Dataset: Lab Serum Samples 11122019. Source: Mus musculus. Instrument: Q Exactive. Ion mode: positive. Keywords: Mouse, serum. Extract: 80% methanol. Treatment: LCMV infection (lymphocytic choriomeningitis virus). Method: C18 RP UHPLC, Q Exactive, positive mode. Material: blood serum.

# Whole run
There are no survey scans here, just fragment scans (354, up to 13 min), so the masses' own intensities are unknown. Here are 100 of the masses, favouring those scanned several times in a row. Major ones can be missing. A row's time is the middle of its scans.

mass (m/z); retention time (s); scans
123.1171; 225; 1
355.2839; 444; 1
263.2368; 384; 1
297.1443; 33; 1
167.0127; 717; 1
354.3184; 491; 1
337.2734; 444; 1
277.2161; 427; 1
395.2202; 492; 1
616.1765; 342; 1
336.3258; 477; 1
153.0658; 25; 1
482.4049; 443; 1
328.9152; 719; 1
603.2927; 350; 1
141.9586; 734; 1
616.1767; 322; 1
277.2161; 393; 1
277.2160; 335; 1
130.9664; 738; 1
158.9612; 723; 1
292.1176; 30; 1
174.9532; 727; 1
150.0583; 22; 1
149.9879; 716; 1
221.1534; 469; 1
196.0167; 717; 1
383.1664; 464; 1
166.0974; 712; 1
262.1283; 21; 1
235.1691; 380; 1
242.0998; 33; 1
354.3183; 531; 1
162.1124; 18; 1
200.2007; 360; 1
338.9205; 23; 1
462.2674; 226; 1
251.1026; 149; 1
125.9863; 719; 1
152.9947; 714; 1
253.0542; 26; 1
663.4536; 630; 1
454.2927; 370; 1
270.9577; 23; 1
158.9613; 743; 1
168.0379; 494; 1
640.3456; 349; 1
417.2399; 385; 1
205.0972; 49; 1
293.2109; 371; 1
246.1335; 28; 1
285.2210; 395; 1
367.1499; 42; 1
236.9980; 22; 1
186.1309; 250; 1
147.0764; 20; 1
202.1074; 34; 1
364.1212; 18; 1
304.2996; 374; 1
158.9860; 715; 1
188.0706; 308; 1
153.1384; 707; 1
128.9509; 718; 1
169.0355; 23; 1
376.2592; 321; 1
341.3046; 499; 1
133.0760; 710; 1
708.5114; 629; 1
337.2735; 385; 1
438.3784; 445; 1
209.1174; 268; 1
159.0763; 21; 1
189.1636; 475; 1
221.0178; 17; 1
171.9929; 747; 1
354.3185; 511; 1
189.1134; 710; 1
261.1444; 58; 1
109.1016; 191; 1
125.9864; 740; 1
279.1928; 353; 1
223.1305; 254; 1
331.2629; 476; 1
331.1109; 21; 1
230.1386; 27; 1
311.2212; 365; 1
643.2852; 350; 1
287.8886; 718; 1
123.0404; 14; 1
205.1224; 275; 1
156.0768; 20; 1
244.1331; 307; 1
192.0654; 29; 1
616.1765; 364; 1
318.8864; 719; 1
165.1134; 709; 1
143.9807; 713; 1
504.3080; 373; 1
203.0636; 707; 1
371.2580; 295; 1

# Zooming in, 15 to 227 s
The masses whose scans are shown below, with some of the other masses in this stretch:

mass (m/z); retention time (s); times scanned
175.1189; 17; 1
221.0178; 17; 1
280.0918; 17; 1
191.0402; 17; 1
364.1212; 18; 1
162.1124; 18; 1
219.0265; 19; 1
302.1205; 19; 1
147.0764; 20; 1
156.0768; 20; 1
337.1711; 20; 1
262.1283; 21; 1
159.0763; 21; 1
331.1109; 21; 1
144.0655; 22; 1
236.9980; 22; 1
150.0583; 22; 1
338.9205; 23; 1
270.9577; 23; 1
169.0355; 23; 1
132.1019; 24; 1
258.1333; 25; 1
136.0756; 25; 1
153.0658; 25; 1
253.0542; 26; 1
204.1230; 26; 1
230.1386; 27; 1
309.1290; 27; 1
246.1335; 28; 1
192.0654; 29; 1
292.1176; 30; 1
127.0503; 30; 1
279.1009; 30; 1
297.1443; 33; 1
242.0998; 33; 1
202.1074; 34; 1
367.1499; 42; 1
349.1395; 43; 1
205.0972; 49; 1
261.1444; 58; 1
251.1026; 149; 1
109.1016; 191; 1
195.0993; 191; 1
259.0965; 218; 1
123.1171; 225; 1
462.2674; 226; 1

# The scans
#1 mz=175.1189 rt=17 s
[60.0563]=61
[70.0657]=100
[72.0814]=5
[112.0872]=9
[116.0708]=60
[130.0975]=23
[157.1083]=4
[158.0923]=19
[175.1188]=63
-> [M+H]+ of Arginine (C6H14N4O2); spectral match. N=C(N)NCCCC(N)C(=O)O. Compound class: Carboxylic acids and derivatives.
Peak assignments: 70.0657: C4H8N+; 72.0814: C4H10N+; 112.0872: C5H10N3+ (loss of CH5NO2); 116.0708: C5H10NO2+ from *CCCC(N)C(=O)O; 130.0975: C5H12N3O+ (loss of CH3NO); 157.1083: C6H13N4O+ (loss of H2O); 158.0923: C6H12N3O2+ (loss of NH3); 175.1188: precursor

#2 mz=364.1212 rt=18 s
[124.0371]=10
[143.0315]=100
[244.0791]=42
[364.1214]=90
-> Ion C12H23NNaO10+, likely [M+Na]+ of C12H23NO10; structure open.
Peak assignments: 124.0371: C4H7NNaO2+; 143.0315: C4H8NaO4+; 244.0791: C8H15NNaO6+; 364.1214: precursor

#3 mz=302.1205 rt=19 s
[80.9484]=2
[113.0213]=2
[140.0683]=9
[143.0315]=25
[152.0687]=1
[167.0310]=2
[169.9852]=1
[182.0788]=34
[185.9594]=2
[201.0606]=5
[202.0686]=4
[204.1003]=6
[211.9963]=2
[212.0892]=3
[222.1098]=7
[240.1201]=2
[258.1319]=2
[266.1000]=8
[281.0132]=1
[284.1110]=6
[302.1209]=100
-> Ion C11H21NNaO7+, likely [M+Na]+ of C11H21NO7; structure open.
Possible structures for C11H21NO7 [M+Na]+ (probability): 13% CC(C)C(NC(C=O)C(O)C(O)C(O)CO)C(=O)O; 5% N-(1-deoxy-fructopyranos-1-yl)-valine betaine, CC(C)C(NCC1(O)OCC(O)C(O)C1O)C(=O)O; 82% not listed
Peak assignments: 113.0213: C3H6NaO3+; 140.0683: C5H11NNaO2+; 143.0315: C4H8NaO4+; 167.0310: C6H8NaO4+; 182.0788: C7H13NNaO3+; 202.0686: C6H13NNaO5+; 212.0892: C8H15NNaO4+ (loss of C3H6O3); 222.1098: C10H17NNaO3+ (loss of CH4O4); 240.1201: C10H19NNaO4+ (loss of CH2O3); 258.1319: C10H21NNaO5+ (loss of CO2); 284.1110: C11H19NNaO6+ (loss of H2O); 302.1209: precursor

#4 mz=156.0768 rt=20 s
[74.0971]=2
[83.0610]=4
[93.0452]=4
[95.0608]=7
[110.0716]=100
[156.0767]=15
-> C6H9N3O2, seen as [M+H]+; assigned to histidine, NC(Cc1c[nH]cn1)C(=O)O. Likely class: Carboxylic acids and derivatives.
Possible structures for C6H9N3O2 [M+H]+ (probability): 91% histidine, NC(Cc1c[nH]cn1)C(=O)O; 9% not listed
Peak assignments: 83.0610: C4H7N2+ from *Cc1c[nH]cn1; 95.0608: C5H7N2+ (loss of CH3NO2); 110.0716: C5H8N3+ histidine immonium; 156.0767: precursor

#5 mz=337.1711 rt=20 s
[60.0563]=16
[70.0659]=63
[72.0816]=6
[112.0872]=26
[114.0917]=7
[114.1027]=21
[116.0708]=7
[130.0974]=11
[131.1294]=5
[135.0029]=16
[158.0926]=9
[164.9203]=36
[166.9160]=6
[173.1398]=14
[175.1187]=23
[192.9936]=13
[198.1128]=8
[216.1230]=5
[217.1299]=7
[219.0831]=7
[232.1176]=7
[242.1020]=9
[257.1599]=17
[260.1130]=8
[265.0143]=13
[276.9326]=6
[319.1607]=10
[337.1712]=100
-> Ion C12H25N4O7+, likely [M+H]+ of C12H24N4O7; structure open.
Possible structures for C12H24N4O7 [M+H]+ (probability): 11% N2-Fructopyranosylarginine, N=C(N)NCCCC(NCC1(O)OCC(O)C(O)C1O)C(=O)O; 5% N=C(N)N(CCCC(N)C(=O)O)CC1(O)OCC(O)C(O)C1O; 5% NC(N)=NCCCC(NCC(=O)C(O)C(O)C(O)CO)C(=O)O; 4% NC(N)=NCCCC(NC1C(O)OC(CO)C(O)C1O)C(=O)O; 75% not listed
Peak assignments: 70.0659: C4H8N+; 72.0816: C4H10N+; 112.0872: C5H10N3+; 114.1027: C5H12N3+; 116.0708: C5H10NO2+; 130.0974: C5H12N3O+; 131.1294: C5H15N4+; 135.0029: C2H3N2O5+; 158.0926: C6H12N3O2+; 173.1398: C7H17N4O+; 175.1187: C6H15N4O2+; 198.1128: C10H16NO3+; 216.1230: C10H18NO4+; 217.1299: C8H17N4O3+; 232.1176: C10H18NO5+; 242.1020: C11H16NO5+; 260.1130: C11H18NO6+ (loss of CH7N3O); 337.1712: precursor

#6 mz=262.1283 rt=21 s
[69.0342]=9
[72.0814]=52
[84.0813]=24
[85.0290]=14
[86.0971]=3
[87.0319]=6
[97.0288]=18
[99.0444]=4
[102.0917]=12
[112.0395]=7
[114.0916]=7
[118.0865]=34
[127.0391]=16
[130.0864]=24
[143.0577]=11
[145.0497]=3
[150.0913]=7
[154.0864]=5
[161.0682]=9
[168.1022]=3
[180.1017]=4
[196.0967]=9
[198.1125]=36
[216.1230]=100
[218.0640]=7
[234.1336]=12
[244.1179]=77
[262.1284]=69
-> Ion formula C11H20NO6+; adduct and structure open. Likely class: Carboxylic acids and derivatives.
Possible structures for C11H21NO7 [M+H-H2O]+ (probability): 16% N-(1-Deoxy-1-fructosyl)valine, CC(C)C(NCC1(O)OC(CO)C(O)C1O)C(=O)O; 10% CC(C)C(NCC(=O)C(O)C(O)C(O)CO)C(=O)O; 4% N-(1-deoxy-fructopyranos-1-yl)-valine betaine, CC(C)C(NCC1(O)OCC(O)C(O)C1O)C(=O)O; 70% not listed
Peak assignments: 69.0342: C4H5O+; 72.0814: C4H10N+; 84.0813: C5H10N+; 85.0290: C4H5O2+; 97.0288: C5H5O2+; 99.0444: C5H7O2+; 102.0917: C5H12NO+; 112.0395: C5H6NO2+; 114.0916: C6H12NO+; 118.0865: C5H12NO2+; 127.0391: C6H7O3+; 130.0864: C6H12NO2+; 150.0913: C9H12NO+; 154.0864: C8H12NO2+; 180.1017: C10H14NO2+; 196.0967: C10H14NO3+; 198.1125: C10H16NO3+ (loss of CH2O2 + H2O); 216.1230: C10H18NO4+ (loss of CH2O2); 234.1336: C10H20NO5+ (loss of CO); 244.1179: C11H18NO5+ (loss of H2O); 262.1284: precursor

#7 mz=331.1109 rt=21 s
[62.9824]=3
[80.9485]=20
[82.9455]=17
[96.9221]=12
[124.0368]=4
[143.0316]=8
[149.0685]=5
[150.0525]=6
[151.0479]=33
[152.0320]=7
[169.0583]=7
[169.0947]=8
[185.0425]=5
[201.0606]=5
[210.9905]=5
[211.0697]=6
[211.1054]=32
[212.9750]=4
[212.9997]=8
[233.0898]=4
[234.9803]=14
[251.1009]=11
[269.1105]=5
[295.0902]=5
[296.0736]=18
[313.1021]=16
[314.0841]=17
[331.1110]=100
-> Ion C11H20N2NaO8+, likely [M+Na]+ of C11H20N2O8; structure open.
Possible structures for C11H20N2O8 [M+Na]+ (probability): 16% NC(=O)CCC(NC(C=O)C(O)C(O)C(O)CO)C(=O)O (in silico); 6% NC(=O)CCC(NCC(=O)C(O)C(O)C(O)CO)C(=O)O; 3% NC(=O)CCC(NC1OC(CO)C(O)C(O)C1O)C(=O)O; 75% not listed
Peak assignments: 124.0368: C4H7NNaO2+; 143.0316: C4H8NaO4+; 149.0685: C6H10N2NaO+; 150.0525: C6H9NNaO2+; 151.0479: C5H8N2NaO2+; 152.0320: C5H7NNaO3+; 169.0583: C5H10N2NaO3+; 169.0947: C6H14N2NaO2+; 185.0425: C6H10NaO5+; 201.0606: C5H13O8+; 211.0697: C7H12N2NaO4+; 211.1054: C8H16N2NaO3+; 251.1009: C10H16N2NaO4+ (loss of CH4O4); 269.1105: C10H18N2NaO5+ (loss of CH2O3); 313.1021: C11H18N2NaO7+ (loss of H2O); 331.1110: precursor

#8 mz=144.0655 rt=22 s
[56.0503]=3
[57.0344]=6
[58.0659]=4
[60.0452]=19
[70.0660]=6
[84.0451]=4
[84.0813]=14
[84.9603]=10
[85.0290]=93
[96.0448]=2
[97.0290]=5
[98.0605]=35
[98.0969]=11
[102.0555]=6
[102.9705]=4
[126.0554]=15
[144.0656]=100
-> Ion formula C6H10NO3+; adduct and structure open.
Peak assignments: 57.0344: C3H5O+ (loss of C3H5NO2); 58.0659: C3H8N+ (loss of C3H2O3); 60.0452: C2H6NO+ (loss of C4H4O2); 70.0660: C4H8N+ (loss of C2H2O3); 84.0451: C4H6NO+ (loss of C2H4O2); 85.0290: C4H5O2+ (loss of C2H5NO); 97.0290: C5H5O2+ (loss of CH5NO); 98.0605: C5H8NO+ (loss of CH2O2); 102.0555: C4H8NO2+ (loss of C2H2O); 126.0554: C6H8NO2+ (loss of H2O); 144.0656: precursor

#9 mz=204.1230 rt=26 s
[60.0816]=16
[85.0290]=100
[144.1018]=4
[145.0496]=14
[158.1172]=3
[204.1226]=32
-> Ion formula C9H18NO4+; adduct and structure open. Likely class: Carboxylic acids and derivatives.
Peak assignments: 60.0816: C3H10N+; 85.0290: C4H5O2+; 145.0496: C6H9O4+ (loss of C3H9N); 204.1226: precursor

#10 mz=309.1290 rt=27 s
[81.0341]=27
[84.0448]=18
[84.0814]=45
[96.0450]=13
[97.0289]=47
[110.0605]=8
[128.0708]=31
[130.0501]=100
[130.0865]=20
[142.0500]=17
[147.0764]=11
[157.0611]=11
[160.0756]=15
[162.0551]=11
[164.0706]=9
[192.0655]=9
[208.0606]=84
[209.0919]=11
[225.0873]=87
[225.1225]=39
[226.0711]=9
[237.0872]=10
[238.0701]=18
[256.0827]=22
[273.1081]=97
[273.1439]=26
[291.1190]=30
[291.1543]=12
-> Ion C11H21N2O8+, likely [M+H]+ of C11H20N2O8; structure open. Likely class: Carboxylic acids and derivatives.
Possible structures for C11H20N2O8 [M+H]+ (probability): 45% NC(=O)CCC(NCC(=O)C(O)C(O)C(O)CO)C(=O)O; 3% NC(=O)CCC(NC(C=O)C(O)C(O)C(O)CO)C(=O)O (in silico); 52% not listed
Peak assignments: 81.0341: C5H5O+; 84.0448: C4H6NO+; 84.0814: C5H10N+; 96.0450: C5H6NO+; 97.0289: C5H5O2+; 110.0605: C6H8NO+; 128.0708: C6H10NO2+; 130.0501: C5H8NO3+; 130.0865: C6H12NO2+; 142.0500: C6H8NO3+; 147.0764: C5H11N2O3+; 157.0611: C6H9N2O3+; 160.0756: C10H10NO+; 162.0551: C9H8NO2+; 164.0706: C9H10NO2+; 192.0655: C10H10NO3+; 208.0606: C10H10NO4+; 209.0919: C10H13N2O3+; 225.0873: C10H13N2O4+; 226.0711: C10H12NO5+; 237.0872: C11H13N2O4+; 256.0827: C11H14NO6+ (loss of 2 H2O + NH3); 273.1081: C11H17N2O6+ (loss of 2 H2O); 291.1190: C11H19N2O7+ (loss of H2O)

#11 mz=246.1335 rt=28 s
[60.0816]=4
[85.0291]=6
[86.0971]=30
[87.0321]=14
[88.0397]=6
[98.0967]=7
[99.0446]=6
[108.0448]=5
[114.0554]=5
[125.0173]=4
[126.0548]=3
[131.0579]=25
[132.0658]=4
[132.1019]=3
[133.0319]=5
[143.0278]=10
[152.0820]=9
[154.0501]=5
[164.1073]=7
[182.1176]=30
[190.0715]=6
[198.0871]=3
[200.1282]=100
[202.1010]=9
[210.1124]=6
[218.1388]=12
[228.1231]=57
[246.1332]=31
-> Ion formula C11H20NO5+; adduct and structure open. Likely class: Carboxylic acids and derivatives.
Peak assignments: 85.0291: C4H5O2+; 86.0971: C5H12N+; 88.0397: C3H6NO2+; 98.0967: C6H12N+; 99.0446: C5H7O2+; 108.0448: C6H6NO+; 114.0554: C5H8NO2+; 132.0658: C5H10NO3+; 164.1073: C10H14NO+; 182.1176: C10H16NO2+ (loss of CH2O2 + H2O); 190.0715: C7H12NO5+ (loss of C4H8); 200.1282: C10H18NO3+ (loss of CH2O2); 210.1124: C11H16NO3+ (loss of 2 H2O); 218.1388: C10H20NO4+ (loss of CO); 228.1231: C11H18NO4+ (loss of H2O); 246.1332: precursor

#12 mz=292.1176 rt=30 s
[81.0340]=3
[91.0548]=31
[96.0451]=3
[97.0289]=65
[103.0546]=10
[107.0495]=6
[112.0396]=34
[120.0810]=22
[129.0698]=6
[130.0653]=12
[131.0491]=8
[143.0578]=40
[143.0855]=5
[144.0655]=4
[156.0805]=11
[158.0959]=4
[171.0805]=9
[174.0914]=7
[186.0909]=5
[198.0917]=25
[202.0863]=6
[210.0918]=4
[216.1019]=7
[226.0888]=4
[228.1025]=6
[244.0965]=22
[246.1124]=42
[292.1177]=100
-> Ion formula probably C15H18NO5+.
Peak assignments: 81.0340: C5H5O+; 91.0548: C7H7+; 96.0451: C5H6NO+; 97.0289: C5H5O2+; 103.0546: C8H7+; 107.0495: C7H7O+; 112.0396: C5H6NO2+; 120.0810: C8H10N+; 129.0698: C10H9+; 130.0653: C9H8N+; 131.0491: C9H7O+; 143.0855: C11H11+; 144.0655: C6H10NO3+; 156.0805: C11H10N+; 158.0959: C11H12N+; 171.0805: C12H11O+; 174.0914: C11H12NO+; 186.0909: C12H12NO+; 198.0917: C13H12NO+ (loss of C2H6O4); 202.0863: C12H12NO2+ (loss of C3H6O3); 210.0918: C14H12NO+; 216.1019: C13H14NO2+ (loss of C2H4O3); 228.1025: C14H14NO2+ (loss of CH2O2 + H2O); 244.0965: C14H14NO3+ (loss of CH4O2); 246.1124: C14H16NO3+ (loss of CH2O2); 292.1177: precursor

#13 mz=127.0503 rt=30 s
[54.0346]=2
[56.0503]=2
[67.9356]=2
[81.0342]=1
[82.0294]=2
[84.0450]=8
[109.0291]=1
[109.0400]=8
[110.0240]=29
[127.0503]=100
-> [M+H]+, C5H6N2O2, Cc1cnc(O)nc1O, Thymine [level 2]. Compound class: Organoheterocyclic compounds / Diazines.
Peak assignments: 54.0346: C3H4N+ (loss of C2H3NO2); 56.0503: C3H6N+ (loss of C2HNO2); 82.0294: C4H4NO+ (loss of CH3NO); 84.0450: C4H6NO+ (loss of HNCO); 109.0400: C5H5N2O+ (loss of H2O); 110.0240: C5H4NO2+ (loss of NH3); 127.0503: precursor

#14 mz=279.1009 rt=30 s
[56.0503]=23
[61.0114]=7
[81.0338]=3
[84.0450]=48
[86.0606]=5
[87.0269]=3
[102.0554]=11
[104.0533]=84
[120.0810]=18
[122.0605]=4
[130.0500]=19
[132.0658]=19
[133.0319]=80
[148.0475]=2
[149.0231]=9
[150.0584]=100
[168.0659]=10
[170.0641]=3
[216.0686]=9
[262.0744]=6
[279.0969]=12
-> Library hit: gamma-Glutamylmethionine; C10H18N2O5S; [M+H]+; CSCCC(N=C(O)CCC(N)C(=O)O)C(=O)O. Compound class: Organic acids and derivatives > Carboxylic acids and derivatives.
Peak assignments: 56.0503: C3H6N+; 61.0114: C2H5S+; 84.0450: C4H6NO+; 86.0606: C4H8NO+; 87.0269: C4H7S+; 102.0554: C4H8NO2+ from *CCC(N)C(=O)O; 104.0533: C4H10NS+; 122.0605: C7H8NO+; 130.0500: C5H8NO3+; 133.0319: C5H9O2S+ from *C(CCSC)C(=O)O; 150.0584: C5H12NO2S+; 168.0659: C8H10NO3+; 170.0641: C8H12NOS+; 216.0686: C9H14NO3S+ (loss of CH5NO2); 262.0744: C10H16NO5S+ (loss of NH3)

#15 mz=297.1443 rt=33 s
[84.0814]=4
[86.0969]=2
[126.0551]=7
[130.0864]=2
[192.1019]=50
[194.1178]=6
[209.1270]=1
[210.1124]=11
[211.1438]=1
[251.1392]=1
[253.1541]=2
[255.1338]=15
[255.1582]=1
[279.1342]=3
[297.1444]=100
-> Ion C14H21N2O5+, likely [M+H]+ of C14H20N2O5; structure open. Likely class: Carboxylic acids and derivatives.
Possible structures for C14H20N2O5 [M+H]+ (probability): 10% CC(=O)NC(CCCCn1cc(O)c(=O)cc1C)C(=O)O (in silico); 5% CC(=O)NC(CCCCn1ccc(=O)c(O)c1C)C(=O)O (in silico); 3% CC(=O)NC(CCCCNCC(=O)c1ccco1)C(=O)O (in silico); 82% not listed
Peak assignments: 84.0814: C5H10N+; 86.0969: C5H12N+; 126.0551: C6H8NO2+; 130.0864: C6H12NO2+; 192.1019: C11H14NO2+; 194.1178: C11H16NO2+; 210.1124: C11H16NO3+ (loss of C3H5NO2); 255.1338: C12H19N2O4+ (loss of C2H2O); 279.1342: C14H19N2O4+ (loss of H2O); 297.1444: precursor

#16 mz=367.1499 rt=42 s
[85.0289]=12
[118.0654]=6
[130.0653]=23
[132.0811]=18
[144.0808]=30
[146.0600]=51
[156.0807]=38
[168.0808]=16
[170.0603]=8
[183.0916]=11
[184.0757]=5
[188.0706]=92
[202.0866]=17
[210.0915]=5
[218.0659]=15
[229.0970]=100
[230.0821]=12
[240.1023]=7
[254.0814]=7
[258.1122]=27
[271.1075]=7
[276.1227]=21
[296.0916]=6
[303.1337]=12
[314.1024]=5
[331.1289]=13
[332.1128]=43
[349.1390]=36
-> Level 3: C17H22N2O7 | [M+H]+ | 1-beta-D-Glucopyranosyl-L-tryptophan or isomer | NC(Cc1cn(C2OC(CO)C(O)C(O)C2O)c2ccccc12)C(=O)O. Class: Nucleosides, nucleotides, and analogues > Nucleoside and nucleotide analogues.
Peak assignments: 85.0289: C4H5O2+; 118.0654: C8H8N+; 130.0653: C9H8N+; 132.0811: C9H10N+; 144.0808: C10H10N+; 146.0600: C9H8NO+; 156.0807: C11H10N+; 168.0808: C12H10N+; 170.0603: C11H8NO+; 183.0916: C12H11N2+; 184.0757: C12H10NO+; 188.0706: C11H10NO2+; 202.0866: C12H12NO2+; 210.0915: C14H12NO+; 218.0659: C8H12NO6+; 229.0970: C13H13N2O2+; 230.0821: C13H12NO3+; 240.1023: C15H14NO2+; 258.1122: C15H16NO3+; 276.1227: C15H18NO4+ (loss of C2H5NO3); 303.1337: C16H19N2O4+ (loss of CH2O2 + H2O); 314.1024: C17H16NO5+ (loss of 2 H2O + NH3); 332.1128: C17H18NO6+ (loss of H2O + NH3)

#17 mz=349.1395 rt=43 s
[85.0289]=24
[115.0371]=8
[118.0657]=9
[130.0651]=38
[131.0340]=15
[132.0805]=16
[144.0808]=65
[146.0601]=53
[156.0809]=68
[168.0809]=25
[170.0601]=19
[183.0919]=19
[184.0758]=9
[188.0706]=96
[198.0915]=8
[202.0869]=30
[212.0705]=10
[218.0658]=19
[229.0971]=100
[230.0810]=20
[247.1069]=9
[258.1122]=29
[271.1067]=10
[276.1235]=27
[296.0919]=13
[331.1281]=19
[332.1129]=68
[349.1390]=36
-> Comes out with scan 16, and together they fit one molecule, C17H22N2O7, as [M+H]+ there and [M+H-H2O]+ here. The ion is then C17H21N2O6+.
Peak assignments: 85.0289: C4H5O2+; 118.0657: C8H8N+; 130.0651: C9H8N+; 132.0805: C9H10N+; 144.0808: C10H10N+; 146.0601: C9H8NO+; 156.0809: C11H10N+; 168.0809: C12H10N+; 170.0601: C11H8NO+; 183.0919: C12H11N2+; 184.0758: C12H10NO+; 188.0706: C11H10NO2+; 198.0915: C13H12NO+; 202.0869: C12H12NO2+; 212.0705: C13H10NO2+; 218.0658: C8H12NO6+; 229.0971: C13H13N2O2+; 230.0810: C13H12NO3+; 258.1122: C15H16NO3+ (loss of C2H5NO3); 276.1235: C15H18NO4+ (loss of C2H3NO2); 296.0919: C17H14NO4+ (loss of 2 H2O + NH3); 332.1129: C17H18NO6+ (loss of NH3); 349.1390: precursor

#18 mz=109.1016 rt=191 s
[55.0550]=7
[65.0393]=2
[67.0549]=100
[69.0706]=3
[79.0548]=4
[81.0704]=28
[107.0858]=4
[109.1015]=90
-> Ion formula C8H13+; adduct and structure open.
Peak assignments: 55.0550: C4H7+ (loss of C4H6); 67.0549: C5H7+ (loss of C3H6); 79.0548: C6H7+ (loss of C2H6); 81.0704: C6H9+ (loss of C2H4); 109.1015: precursor

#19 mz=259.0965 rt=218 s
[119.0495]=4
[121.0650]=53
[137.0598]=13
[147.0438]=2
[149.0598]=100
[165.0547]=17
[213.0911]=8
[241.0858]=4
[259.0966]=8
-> C15H14O4, seen as [M+H]+; assigned to O-Desmethylangolensin, CC(C(=O)c1ccc(O)cc1O)c1ccc(O)cc1. Likely class: Stilbenes.
Possible structures for C15H14O4 [M+H]+ (probability): 97% O-Desmethylangolensin, CC(C(=O)c1ccc(O)cc1O)c1ccc(O)cc1; 3% not listed
Peak assignments: 121.0650: C8H9O+ from *C(C)c1ccc(O)cc1; 137.0598: C8H9O2+; 149.0598: C9H9O2+ from *C(=O)C(C)c1ccc(O)cc1; 165.0547: C9H9O3+ from *C(C)C(=O)c1ccc(O)cc1O; 213.0911: C14H13O2+ (loss of CH2O2); 259.0966: precursor

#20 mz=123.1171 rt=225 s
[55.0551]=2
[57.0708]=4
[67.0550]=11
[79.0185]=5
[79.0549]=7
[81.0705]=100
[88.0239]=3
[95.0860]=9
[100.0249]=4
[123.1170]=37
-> Ion formula C9H15+; adduct and structure open.
Peak assignments: 67.0550: C5H7+ (loss of C4H8); 79.0549: C6H7+ (loss of C3H8); 81.0705: C6H9+ (loss of C3H6); 95.0860: C7H11+ (loss of C2H4); 123.1170: precursor

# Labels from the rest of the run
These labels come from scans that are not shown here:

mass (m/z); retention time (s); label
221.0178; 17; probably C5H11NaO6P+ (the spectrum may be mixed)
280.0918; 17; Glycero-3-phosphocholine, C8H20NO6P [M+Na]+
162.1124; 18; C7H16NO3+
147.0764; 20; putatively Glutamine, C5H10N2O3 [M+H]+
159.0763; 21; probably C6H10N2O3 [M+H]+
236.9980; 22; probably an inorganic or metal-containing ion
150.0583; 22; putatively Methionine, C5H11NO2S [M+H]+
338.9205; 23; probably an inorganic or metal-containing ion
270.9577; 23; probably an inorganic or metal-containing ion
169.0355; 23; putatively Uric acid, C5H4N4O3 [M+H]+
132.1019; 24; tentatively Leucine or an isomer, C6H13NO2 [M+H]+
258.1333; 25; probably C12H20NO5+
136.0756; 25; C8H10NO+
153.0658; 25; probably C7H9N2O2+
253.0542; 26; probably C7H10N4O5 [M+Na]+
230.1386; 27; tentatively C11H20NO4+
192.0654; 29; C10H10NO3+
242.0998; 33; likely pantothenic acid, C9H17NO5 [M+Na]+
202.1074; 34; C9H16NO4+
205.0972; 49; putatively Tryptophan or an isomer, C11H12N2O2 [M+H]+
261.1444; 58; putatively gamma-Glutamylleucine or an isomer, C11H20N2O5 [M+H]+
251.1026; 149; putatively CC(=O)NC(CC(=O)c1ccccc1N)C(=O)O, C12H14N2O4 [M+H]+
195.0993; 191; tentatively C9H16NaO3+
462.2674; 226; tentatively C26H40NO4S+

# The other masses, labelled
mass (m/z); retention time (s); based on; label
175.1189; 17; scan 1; putatively Arginine, C6H14N4O2 [M+H]+
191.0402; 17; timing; probably [M+2Na-H]+ of the molecule that gives 147.0764 (putatively Glutamine)
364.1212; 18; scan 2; probably C12H23NO10 [M+Na]+
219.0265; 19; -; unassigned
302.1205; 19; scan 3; probably C11H21NO7 [M+Na]+
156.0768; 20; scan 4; histidine, C6H9N3O2 [M+H]+
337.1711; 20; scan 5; probably C12H24N4O7 [M+H]+
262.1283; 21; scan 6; C11H20NO6+
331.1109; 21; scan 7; probably C11H20N2O8 [M+Na]+
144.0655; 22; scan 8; C6H10NO3+
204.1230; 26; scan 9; C9H18NO4+
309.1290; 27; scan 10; probably C11H20N2O8 [M+H]+
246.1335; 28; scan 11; C11H20NO5+
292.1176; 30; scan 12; tentatively C15H18NO5+
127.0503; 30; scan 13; putatively Thymine, C5H6N2O2 [M+H]+
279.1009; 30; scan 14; putatively gamma-Glutamylmethionine, C10H18N2O5S [M+H]+
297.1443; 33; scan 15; probably C14H20N2O5 [M+H]+
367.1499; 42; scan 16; tentatively 1-beta-D-Glucopyranosyl-L-tryptophan or an isomer, C17H22N2O7 [M+H]+
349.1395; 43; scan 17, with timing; probably [M+H-H2O]+ of the molecule that gives 367.1499 (tentatively 1-beta-D-Glucopyranosyl-L-tryptophan or an isomer)
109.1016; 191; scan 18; C8H13+
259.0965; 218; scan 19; O-Desmethylangolensin, C15H14O4 [M+H]+
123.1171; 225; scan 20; C9H15+

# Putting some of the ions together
- At 20 s, 2 masses probably come from one molecule, putatively Glutamine (C5H10N2O3): 147.0764 [M+H]+ and 191.0402 [M+2Na-H]+.
- At 42 s, 2 masses probably come from one molecule, tentatively 1-beta-D-Glucopyranosyl-L-tryptophan or an isomer (C17H22N2O7): 367.1499 [M+H]+ and 349.1395 [M+H-H2O]+.